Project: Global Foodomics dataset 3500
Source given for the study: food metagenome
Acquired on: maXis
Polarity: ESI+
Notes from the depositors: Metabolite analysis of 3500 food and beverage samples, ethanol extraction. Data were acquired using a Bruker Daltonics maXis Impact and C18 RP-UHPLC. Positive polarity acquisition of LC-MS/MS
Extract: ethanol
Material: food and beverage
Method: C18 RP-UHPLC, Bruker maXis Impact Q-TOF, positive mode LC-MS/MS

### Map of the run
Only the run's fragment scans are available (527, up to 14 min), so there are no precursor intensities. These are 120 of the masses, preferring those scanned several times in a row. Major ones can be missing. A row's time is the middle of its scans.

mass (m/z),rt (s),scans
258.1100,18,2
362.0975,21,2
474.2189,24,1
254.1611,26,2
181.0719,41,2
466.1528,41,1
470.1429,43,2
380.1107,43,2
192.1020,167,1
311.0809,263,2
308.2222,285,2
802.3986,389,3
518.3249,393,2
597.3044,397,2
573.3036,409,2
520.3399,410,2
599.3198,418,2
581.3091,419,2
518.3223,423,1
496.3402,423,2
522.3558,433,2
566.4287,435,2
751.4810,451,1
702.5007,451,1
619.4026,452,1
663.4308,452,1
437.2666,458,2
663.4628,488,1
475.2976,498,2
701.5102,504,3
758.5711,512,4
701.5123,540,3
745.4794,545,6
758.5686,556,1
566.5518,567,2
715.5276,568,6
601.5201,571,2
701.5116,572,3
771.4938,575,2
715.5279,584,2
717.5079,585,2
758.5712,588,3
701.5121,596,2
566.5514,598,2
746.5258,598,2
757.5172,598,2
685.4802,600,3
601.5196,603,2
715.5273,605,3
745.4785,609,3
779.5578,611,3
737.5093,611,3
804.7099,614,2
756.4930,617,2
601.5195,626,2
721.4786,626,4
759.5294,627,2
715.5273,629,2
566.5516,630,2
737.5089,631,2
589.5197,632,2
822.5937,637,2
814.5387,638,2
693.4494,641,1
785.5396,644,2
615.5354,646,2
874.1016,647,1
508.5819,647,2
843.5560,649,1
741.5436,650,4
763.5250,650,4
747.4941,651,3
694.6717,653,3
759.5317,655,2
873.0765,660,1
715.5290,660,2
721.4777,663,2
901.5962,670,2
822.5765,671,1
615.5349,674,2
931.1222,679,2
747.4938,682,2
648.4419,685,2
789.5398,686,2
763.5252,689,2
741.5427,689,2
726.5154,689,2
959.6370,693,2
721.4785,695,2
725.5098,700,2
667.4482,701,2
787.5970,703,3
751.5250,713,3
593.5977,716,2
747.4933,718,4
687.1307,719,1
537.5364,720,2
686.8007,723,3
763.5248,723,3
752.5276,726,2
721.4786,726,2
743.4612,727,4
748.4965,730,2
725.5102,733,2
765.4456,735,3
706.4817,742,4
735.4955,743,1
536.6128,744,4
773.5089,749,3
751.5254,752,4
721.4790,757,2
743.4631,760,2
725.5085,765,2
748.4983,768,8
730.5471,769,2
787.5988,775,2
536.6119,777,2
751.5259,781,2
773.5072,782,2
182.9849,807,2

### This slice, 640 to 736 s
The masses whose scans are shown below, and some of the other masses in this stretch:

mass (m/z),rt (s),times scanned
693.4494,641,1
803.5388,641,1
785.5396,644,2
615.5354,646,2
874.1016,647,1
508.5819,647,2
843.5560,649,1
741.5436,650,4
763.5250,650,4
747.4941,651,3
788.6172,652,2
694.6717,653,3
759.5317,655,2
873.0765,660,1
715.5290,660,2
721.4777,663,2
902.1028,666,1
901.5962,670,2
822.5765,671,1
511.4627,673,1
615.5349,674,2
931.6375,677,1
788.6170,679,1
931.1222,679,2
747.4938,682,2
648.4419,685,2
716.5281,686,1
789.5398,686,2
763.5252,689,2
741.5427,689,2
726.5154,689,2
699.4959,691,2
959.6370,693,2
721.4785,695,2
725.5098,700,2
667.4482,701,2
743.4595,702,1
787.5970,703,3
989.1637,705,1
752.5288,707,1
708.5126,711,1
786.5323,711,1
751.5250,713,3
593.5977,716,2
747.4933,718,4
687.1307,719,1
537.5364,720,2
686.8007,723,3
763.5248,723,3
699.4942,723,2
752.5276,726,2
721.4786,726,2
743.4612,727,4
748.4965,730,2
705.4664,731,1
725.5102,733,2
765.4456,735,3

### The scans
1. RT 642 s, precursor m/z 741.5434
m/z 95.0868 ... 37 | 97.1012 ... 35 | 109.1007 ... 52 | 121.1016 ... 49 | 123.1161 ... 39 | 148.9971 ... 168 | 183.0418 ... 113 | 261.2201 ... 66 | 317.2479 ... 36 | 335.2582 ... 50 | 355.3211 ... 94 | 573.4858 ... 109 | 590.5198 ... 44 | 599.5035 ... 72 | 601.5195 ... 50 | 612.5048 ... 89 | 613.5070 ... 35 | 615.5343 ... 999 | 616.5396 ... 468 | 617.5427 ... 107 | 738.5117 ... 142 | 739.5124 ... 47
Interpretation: Ion C42H78O8P+, likely [M+H]+ of C42H77O8P; structure open. Class: Glycerophospholipids.
Fragment ions:
  615.5343 C40H71O4+
  601.5195 C39H69O4+
  599.5035 C39H67O4+
  573.4858 C37H65O4+
  355.3211 C22H43O3+
  335.2582 C21H35O3+
  183.0418 C5H12O5P+
  121.1016 C9H13+
  109.1007 C8H13+

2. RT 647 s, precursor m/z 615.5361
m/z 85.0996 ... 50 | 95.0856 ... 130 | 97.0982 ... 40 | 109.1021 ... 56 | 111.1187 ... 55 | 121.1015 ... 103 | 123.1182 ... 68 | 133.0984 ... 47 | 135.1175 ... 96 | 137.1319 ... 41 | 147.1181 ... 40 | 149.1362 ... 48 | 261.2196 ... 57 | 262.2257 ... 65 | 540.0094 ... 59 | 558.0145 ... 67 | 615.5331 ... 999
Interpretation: Best ion formula, uncertain: C40H71O4+.

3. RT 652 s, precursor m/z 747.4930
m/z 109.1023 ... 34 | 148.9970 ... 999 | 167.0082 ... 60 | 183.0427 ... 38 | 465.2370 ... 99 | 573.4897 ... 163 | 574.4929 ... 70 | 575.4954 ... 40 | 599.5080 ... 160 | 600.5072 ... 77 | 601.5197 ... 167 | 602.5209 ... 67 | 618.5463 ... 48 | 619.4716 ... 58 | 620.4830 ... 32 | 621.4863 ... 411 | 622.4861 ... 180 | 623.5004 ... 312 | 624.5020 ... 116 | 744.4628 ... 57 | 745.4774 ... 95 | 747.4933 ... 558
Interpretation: Ion C41H73NaO8P+, likely [M+Na]+ of C41H73O8P; structure open.
Fragment ions:
  747.4933 precursor
  623.5004 C39H68NaO4+
  601.5197 C39H69O4+
  573.4897 C37H65O4+
  465.2370 C23H39NaO6P+
  167.0082 C2H9NaO5P+
  148.9970 C2H7NaO4P+

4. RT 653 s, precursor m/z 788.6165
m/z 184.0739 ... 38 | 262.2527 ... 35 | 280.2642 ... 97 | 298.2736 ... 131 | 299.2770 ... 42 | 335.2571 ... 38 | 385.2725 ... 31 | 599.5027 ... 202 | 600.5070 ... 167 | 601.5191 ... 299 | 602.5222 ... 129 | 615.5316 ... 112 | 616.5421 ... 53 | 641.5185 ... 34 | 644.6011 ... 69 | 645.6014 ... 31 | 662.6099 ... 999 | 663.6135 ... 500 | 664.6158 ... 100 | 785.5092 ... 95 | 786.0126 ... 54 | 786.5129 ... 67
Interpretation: Tentatively the lipid PC 36:1 (C44H86NO8P, [M+H]+).
Fragment ions:
  662.6099 C42H80NO4+
  616.5421 C36H75NO4P+
  298.2736 C18H36NO2+
  280.2642 C18H34NO+

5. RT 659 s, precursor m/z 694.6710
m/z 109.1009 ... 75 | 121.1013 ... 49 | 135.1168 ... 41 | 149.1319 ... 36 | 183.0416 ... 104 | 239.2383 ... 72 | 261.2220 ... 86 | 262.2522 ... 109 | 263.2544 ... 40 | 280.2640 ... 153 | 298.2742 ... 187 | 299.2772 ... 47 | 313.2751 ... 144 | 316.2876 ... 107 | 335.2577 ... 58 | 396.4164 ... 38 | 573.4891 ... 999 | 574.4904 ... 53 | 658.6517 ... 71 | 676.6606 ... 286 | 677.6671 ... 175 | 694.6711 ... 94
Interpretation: Best ion formula, uncertain: C44H88NO4+.

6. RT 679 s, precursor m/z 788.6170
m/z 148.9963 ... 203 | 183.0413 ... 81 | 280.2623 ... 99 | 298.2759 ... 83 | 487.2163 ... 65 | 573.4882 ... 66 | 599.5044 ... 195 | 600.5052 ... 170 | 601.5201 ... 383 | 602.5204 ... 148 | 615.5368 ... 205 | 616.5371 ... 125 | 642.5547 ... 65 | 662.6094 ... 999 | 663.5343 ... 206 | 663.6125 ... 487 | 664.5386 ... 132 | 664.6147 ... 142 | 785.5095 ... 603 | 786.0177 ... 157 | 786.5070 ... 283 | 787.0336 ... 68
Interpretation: Tentatively the lipid PC 36:1 (C44H86NO8P, [M+H]+).

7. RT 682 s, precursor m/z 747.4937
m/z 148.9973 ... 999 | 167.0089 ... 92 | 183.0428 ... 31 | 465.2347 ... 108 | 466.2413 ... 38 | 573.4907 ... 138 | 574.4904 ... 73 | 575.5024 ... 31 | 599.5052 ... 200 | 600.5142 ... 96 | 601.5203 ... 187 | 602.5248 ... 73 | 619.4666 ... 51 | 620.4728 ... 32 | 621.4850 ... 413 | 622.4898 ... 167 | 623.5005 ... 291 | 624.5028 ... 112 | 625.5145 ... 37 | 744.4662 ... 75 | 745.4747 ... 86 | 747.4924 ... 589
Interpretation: Ion C41H73NaO8P+, likely [M+Na]+ of C41H73O8P; structure open.
Fragment ions:
  747.4924 precursor
  623.5005 C39H68NaO4+
  601.5203 C39H69O4+
  599.5052 C39H67O4+
  167.0089 C2H9NaO5P+
  148.9973 C2H7NaO4P+

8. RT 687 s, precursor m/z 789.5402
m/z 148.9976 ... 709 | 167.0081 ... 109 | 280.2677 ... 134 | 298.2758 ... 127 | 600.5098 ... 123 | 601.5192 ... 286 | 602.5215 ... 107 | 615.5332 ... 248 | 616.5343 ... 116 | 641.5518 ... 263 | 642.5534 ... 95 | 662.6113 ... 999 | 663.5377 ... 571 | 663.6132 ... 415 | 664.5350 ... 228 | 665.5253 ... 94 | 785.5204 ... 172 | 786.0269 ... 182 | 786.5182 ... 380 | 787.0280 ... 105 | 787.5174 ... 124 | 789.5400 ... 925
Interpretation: Best ion formula, uncertain: C44H79NaO8P+. This ion alone may not settle the call.

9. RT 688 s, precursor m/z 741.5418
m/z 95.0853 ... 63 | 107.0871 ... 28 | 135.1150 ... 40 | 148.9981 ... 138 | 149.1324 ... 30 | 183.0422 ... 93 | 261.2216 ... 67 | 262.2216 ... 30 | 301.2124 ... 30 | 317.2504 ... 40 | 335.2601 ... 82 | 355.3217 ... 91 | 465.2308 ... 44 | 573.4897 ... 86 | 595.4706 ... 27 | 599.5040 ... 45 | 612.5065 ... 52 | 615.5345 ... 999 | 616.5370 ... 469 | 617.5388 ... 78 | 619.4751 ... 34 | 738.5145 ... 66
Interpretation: Ion C42H78O8P+, likely [M+H]+ of C42H77O8P; structure open.
Fragment ions:
  615.5345 C40H71O4+
  599.5040 C39H67O4+
  573.4897 C37H65O4+
  355.3217 C22H43O3+
  261.2216 C18H29O+
  183.0422 C5H12O5P+
  95.0853 C7H11+

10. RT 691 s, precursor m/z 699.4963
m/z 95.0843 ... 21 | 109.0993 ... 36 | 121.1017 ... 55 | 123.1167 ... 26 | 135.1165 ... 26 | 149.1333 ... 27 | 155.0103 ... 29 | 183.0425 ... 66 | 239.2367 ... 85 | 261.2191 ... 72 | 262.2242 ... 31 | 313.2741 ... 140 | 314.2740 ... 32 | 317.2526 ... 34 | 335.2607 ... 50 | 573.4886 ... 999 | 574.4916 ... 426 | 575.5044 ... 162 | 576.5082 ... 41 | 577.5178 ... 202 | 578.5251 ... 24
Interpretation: Tentatively CCC=CCC=CCC=CCCCCCCCC(=O)OC(COC(=O)CCCCCCCCCCCCCCC)COP(=O)(O)OCC or a related isomer (C39H71O8P, [M+H]+).
Fragment ions:
  577.5178 C37H69O4+
  575.5044 C37H67O4+
  573.4886 C37H65O4+
  313.2741 C19H37O3+
  239.2367 C16H31O+
  183.0425 C5H12O5P+
  121.1017 C9H13+

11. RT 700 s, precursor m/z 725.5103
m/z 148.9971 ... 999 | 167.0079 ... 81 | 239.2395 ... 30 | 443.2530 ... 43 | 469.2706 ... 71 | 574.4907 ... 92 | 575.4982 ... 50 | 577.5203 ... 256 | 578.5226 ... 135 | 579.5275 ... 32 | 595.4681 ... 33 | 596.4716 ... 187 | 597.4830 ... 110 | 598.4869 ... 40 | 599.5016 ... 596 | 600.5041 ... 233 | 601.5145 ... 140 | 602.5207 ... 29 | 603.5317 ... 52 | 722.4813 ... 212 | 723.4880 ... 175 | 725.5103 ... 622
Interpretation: Composition C41H74O8P+; not identified further. This scan alone may not settle the call.

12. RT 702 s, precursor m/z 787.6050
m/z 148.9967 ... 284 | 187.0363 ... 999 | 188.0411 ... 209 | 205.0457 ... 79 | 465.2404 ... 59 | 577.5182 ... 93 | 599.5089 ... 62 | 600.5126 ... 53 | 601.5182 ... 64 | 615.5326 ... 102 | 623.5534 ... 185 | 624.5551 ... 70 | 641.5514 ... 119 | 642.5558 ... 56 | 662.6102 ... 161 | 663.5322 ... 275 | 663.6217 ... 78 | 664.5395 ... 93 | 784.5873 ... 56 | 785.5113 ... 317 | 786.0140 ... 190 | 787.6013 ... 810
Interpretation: Best ion formula, uncertain: C46H84NaO8+. This ion alone may not settle the call.
Fragment ions:
  787.6013 precursor
  663.5322 C44H71O4+
  641.5514 C42H73O4+
  187.0363 C9H8NaO3+

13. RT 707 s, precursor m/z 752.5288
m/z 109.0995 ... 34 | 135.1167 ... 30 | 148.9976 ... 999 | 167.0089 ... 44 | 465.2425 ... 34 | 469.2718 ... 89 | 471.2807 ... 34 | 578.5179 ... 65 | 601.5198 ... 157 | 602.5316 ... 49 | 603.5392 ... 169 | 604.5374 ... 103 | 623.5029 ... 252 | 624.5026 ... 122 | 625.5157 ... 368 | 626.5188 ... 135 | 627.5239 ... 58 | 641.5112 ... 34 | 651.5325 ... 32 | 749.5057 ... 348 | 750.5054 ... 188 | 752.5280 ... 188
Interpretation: Tentatively CCCCCCC=CCC=CCCCCCCCCCC(=O)OC(COC(=O)CCCCCCCCCCCCCC)COP(=O)(O)OCC or a related isomer (C41H77O8P, [M+Na]+). The selected precursor is its M+1 isotope peak.

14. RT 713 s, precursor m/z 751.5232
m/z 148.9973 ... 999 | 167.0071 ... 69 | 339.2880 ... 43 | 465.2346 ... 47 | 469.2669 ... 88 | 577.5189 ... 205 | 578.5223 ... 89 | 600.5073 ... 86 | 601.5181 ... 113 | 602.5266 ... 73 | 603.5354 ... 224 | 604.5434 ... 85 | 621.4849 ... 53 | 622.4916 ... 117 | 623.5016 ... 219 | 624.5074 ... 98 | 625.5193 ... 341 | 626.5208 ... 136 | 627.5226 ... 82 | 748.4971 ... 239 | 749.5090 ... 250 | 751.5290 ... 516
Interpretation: Ion C41H77NaO8P+, likely [M+Na]+ of C41H77O8P; structure open. Class: Glycerophospholipids.
Fragment ions:
  751.5290 precursor
  603.5354 C39H71O4+
  469.2669 C23H43NaO6P+
  167.0071 C2H9NaO5P+
  148.9973 C2H7NaO4P+

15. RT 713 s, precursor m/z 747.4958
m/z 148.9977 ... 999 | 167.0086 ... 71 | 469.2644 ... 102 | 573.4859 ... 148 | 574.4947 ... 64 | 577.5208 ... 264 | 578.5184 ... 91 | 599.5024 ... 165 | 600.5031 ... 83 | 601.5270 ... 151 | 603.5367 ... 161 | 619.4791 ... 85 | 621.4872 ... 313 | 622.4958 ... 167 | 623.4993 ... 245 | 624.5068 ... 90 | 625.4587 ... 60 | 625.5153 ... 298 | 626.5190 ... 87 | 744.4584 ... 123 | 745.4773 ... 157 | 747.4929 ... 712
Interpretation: Best ion formula, uncertain: C41H73NaO8P+.
Fragment ions:
  747.4929 precursor
  625.5153 C39H70NaO4+
  623.4993 C39H68NaO4+
  603.5367 C39H71O4+
  577.5208 C37H69O4+
  167.0086 C2H9NaO5P+
  148.9977 C2H7NaO4P+

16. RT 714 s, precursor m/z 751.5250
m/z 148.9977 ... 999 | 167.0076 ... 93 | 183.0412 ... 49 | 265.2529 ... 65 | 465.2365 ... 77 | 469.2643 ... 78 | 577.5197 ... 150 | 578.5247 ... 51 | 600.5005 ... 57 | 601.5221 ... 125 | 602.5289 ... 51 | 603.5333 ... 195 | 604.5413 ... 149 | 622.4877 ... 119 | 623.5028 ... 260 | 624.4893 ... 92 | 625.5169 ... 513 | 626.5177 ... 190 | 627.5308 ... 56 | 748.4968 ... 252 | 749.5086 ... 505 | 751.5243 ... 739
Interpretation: Ion C41H77NaO8P+, likely [M+Na]+ of C41H77O8P; structure open. Class: Glycerophospholipids.
Fragment ions:
  751.5243 precursor
  627.5308 C39H72NaO4+
  577.5197 C37H69O4+
  465.2365 C23H39NaO6P+
  265.2529 C18H33O+
  167.0076 C2H9NaO5P+
  148.9977 C2H7NaO4P+

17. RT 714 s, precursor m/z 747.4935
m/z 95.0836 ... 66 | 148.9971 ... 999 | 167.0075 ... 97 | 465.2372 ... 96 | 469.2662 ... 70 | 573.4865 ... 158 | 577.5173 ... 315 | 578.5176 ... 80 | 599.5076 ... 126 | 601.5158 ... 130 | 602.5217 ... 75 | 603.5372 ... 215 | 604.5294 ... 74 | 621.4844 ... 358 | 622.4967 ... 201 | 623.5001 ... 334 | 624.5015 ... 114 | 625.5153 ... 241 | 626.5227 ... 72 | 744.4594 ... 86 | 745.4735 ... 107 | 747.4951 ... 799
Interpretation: Best ion formula, uncertain: C41H73NaO8P+.
Fragment ions:
  747.4951 precursor
  625.5153 C39H70NaO4+
  623.5001 C39H68NaO4+
  601.5158 C37H70NaO4+
  465.2372 C23H39NaO6P+
  167.0075 C2H9NaO5P+
  148.9971 C2H7NaO4P+

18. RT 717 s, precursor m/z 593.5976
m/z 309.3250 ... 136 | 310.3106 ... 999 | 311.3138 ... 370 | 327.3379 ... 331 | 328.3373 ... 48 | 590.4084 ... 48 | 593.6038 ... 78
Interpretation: [M+H]+ of C38H76N2O2; probably CCCCCCCCCCCCCCCCCC(=O)NCCNC(=O)CCCCCCCCCCCCCCCCC or a near isomer.
Fragment ions:
  593.6038 precursor
  327.3379 C20H43N2O+
  310.3106 C20H40NO+
  309.3250 C20H41N2+

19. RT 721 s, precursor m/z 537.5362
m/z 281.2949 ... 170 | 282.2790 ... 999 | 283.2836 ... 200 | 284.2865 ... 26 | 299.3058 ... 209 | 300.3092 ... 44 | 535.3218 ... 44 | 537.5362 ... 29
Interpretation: Tentatively N-[2-(hexadecanoylamino)ethyl]hexadecanamide, CCCCCCCCCCCCCCCC(=O)NCCNC(=O)CCCCCCCCCCCCCCC or a related isomer (C34H68N2O2, [M+H]+).
Fragment ions:
  537.5362 precursor
  299.3058 C18H39N2O+
  282.2790 C18H36NO+
  281.2949 C18H37N2+

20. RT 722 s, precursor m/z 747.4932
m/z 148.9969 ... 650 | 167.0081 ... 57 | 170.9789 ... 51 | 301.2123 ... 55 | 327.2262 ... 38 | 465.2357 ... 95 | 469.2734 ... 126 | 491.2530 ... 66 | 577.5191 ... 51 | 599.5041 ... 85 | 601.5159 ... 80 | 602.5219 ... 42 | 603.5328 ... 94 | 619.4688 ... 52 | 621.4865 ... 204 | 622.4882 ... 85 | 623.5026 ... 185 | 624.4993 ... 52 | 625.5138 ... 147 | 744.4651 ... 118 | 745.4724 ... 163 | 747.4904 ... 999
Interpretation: Best ion formula, uncertain: C41H73NaO8P+.
Fragment ions:
  747.4904 precursor
  625.5138 C39H70NaO4+
  623.5026 C39H68NaO4+
  601.5159 C37H70NaO4+
  599.5041 C39H67O4+
  577.5191 C37H69O4+
  491.2530 C25H41NaO6P+
  465.2357 C23H39NaO6P+
  167.0081 C2H9NaO5P+
  148.9969 C2H7NaO4P+

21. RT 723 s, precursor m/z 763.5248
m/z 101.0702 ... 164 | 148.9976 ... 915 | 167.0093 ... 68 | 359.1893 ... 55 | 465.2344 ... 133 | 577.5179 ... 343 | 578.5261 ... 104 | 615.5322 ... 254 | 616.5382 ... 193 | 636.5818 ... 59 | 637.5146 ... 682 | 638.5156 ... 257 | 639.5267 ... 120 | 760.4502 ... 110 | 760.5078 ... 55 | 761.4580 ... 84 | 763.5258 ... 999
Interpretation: Best ion formula, uncertain: C42H77NaO8P+. This ion alone may not settle the call.
Fragment ions:
  763.5258 precursor
  148.9976 C2H7NaO4P+

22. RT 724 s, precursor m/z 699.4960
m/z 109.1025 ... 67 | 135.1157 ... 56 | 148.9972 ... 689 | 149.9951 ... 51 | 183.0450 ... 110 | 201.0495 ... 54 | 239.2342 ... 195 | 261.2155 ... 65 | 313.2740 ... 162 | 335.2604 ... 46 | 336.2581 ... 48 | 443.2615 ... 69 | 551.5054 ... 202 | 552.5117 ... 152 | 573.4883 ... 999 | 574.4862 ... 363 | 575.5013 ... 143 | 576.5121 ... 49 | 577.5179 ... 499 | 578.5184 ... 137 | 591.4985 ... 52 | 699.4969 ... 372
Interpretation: Best ion formula, uncertain: C37H73NaO8P+.
Fragment ions:
  699.4969 precursor
  591.4985 C37H67O5+
  577.5179 C35H70NaO4+
  575.5013 C35H68NaO4+
  551.5054 C35H67O4+
  313.2740 C19H37O3+
  148.9972 C2H7NaO4P+

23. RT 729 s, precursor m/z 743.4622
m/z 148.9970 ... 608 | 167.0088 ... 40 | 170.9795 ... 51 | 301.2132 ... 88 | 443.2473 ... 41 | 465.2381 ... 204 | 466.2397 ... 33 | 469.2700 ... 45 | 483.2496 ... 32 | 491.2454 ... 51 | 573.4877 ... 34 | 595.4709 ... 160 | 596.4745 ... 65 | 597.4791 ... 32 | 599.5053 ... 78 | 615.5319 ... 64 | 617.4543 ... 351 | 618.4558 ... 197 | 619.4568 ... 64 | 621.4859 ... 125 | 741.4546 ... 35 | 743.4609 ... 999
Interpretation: Tentatively CCC=CCC=CCC=CCCCCCCCC(=O)OCC(COP(=O)(O)OCC)OC(=O)CCCCCCCC=CCC=CCC=CCC or a related isomer (C41H69O8P, [M+Na]+).
Fragment ions:
  621.4859 C39H66NaO4+
  599.5053 C39H67O4+
  573.4877 C37H65O4+
  301.2132 C18H30NaO2+
  167.0088 C2H9NaO5P+
  148.9970 C2H7NaO4P+

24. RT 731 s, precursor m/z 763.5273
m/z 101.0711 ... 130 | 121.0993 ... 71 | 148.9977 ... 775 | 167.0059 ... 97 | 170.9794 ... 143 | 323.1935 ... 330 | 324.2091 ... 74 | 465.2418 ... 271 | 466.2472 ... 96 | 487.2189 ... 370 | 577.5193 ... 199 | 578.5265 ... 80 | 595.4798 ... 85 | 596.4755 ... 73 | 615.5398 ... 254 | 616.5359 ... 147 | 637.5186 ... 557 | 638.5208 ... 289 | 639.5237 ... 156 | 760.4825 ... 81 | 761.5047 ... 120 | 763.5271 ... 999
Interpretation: Best ion formula, uncertain: C42H77NaO8P+. This ion alone may not settle the call.
Fragment ions:
  763.5271 precursor
  577.5193 C37H69O4+
  148.9977 C2H7NaO4P+

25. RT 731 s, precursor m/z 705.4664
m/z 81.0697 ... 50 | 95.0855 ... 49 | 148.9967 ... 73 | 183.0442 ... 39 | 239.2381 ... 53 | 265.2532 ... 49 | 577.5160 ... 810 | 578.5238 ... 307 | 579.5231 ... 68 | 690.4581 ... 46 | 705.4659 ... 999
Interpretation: By mass alone: 95.0855 C7H11+, 81.0697 C6H9+.

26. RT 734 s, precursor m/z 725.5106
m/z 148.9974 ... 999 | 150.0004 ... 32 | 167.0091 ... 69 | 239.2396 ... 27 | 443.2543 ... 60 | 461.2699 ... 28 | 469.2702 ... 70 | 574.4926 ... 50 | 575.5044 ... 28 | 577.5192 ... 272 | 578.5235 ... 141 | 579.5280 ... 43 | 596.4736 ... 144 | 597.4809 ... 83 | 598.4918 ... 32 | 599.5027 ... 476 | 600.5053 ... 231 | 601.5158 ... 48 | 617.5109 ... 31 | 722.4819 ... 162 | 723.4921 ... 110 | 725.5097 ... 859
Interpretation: Ion C39H75NaO8P+, likely [M+Na]+ of C39H75O8P; structure open.
Fragment ions:
  725.5097 precursor
  601.5158 C37H70NaO4+
  599.5027 C37H68NaO4+
  577.5192 C37H69O4+
  469.2702 C23H43NaO6P+
  148.9974 C2H7NaO4P+

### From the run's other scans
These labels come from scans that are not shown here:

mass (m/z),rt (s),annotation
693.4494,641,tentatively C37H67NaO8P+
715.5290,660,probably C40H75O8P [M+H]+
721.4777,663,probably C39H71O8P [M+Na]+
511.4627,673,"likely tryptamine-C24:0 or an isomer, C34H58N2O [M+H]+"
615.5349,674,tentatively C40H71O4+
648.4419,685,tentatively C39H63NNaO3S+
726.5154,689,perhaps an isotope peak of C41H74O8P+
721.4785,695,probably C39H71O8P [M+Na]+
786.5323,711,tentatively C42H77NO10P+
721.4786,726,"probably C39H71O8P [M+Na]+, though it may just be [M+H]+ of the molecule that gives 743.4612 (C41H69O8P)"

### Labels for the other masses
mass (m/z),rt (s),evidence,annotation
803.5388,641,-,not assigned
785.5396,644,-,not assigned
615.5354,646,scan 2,tentatively C40H71O4+
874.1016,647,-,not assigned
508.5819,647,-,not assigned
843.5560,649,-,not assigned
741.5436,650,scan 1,probably C42H77O8P [M+H]+
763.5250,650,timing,probably [M+Na]+ of the molecule that gives 741.5436 (C42H77O8P)
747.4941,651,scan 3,probably C41H73O8P [M+Na]+
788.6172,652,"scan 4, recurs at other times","tentatively PC 36:1, C44H86NO8P [M+H]+ (perhaps background, or a peak's tail)"
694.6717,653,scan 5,tentatively C44H88NO4+
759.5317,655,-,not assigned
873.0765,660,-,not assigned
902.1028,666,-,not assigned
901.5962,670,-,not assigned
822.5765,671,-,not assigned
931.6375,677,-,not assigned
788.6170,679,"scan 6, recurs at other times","tentatively PC 36:1, C44H86NO8P [M+H]+ (perhaps background, or a peak's tail)"
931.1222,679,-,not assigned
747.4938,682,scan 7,probably C41H73O8P [M+Na]+
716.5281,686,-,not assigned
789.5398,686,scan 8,tentatively C44H79NaO8P+
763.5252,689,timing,probably [M+Na]+ of the molecule that gives 741.5427 (C42H77O8P)
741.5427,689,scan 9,probably C42H77O8P [M+H]+
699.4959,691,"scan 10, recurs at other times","tentatively CCC=CCC=CCC=CCCCCCCCC(=O)OC(COC(=O)CCCCCCCCCCCCCCC)COP(=O)(O)OCC or an isomer, C39H71O8P [M+H]+ (perhaps background, or a peak's tail)"
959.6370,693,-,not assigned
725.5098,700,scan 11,probably C41H74O8P+
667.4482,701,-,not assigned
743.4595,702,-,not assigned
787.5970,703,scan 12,tentatively C46H84NaO8+
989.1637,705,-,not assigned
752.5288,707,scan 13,perhaps an isotope peak of C41H77NaO8P+
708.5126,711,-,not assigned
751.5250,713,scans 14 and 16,probably C41H77O8P [M+Na]+
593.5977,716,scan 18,"likely CCCCCCCCCCCCCCCCCC(=O)NCCNC(=O)CCCCCCCCCCCCCCCCC or an isomer, C38H76N2O2 [M+H]+, usually a lab contaminant"
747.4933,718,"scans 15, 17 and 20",tentatively C41H73NaO8P+
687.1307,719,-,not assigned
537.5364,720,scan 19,"tentatively N-[2-(hexadecanoylamino)ethyl]hexadecanamide or an isomer, C34H68N2O2 [M+H]+, usually a lab contaminant"
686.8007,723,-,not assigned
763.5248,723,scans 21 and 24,tentatively C42H77NaO8P+
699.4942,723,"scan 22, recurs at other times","tentatively C37H73NaO8P+ (perhaps background, or a peak's tail)"
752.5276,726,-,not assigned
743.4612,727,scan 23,"tentatively CCC=CCC=CCC=CCCCCCCCC(=O)OCC(COP(=O)(O)OCC)OC(=O)CCCCCCCC=CCC=CCC=CCC or an isomer, C41H69O8P [M+Na]+"
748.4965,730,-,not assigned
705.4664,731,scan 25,not assigned
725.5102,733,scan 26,probably C39H75O8P [M+Na]+
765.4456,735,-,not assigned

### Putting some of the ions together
- At 650 s, 2 masses probably come from one molecule, C42H77O8P: 741.5436 [M+H]+ and 763.5250 [M+Na]+.
- At 689 s, 2 masses probably come from one molecule, C42H77O8P: 741.5427 [M+H]+ and 763.5252 [M+Na]+.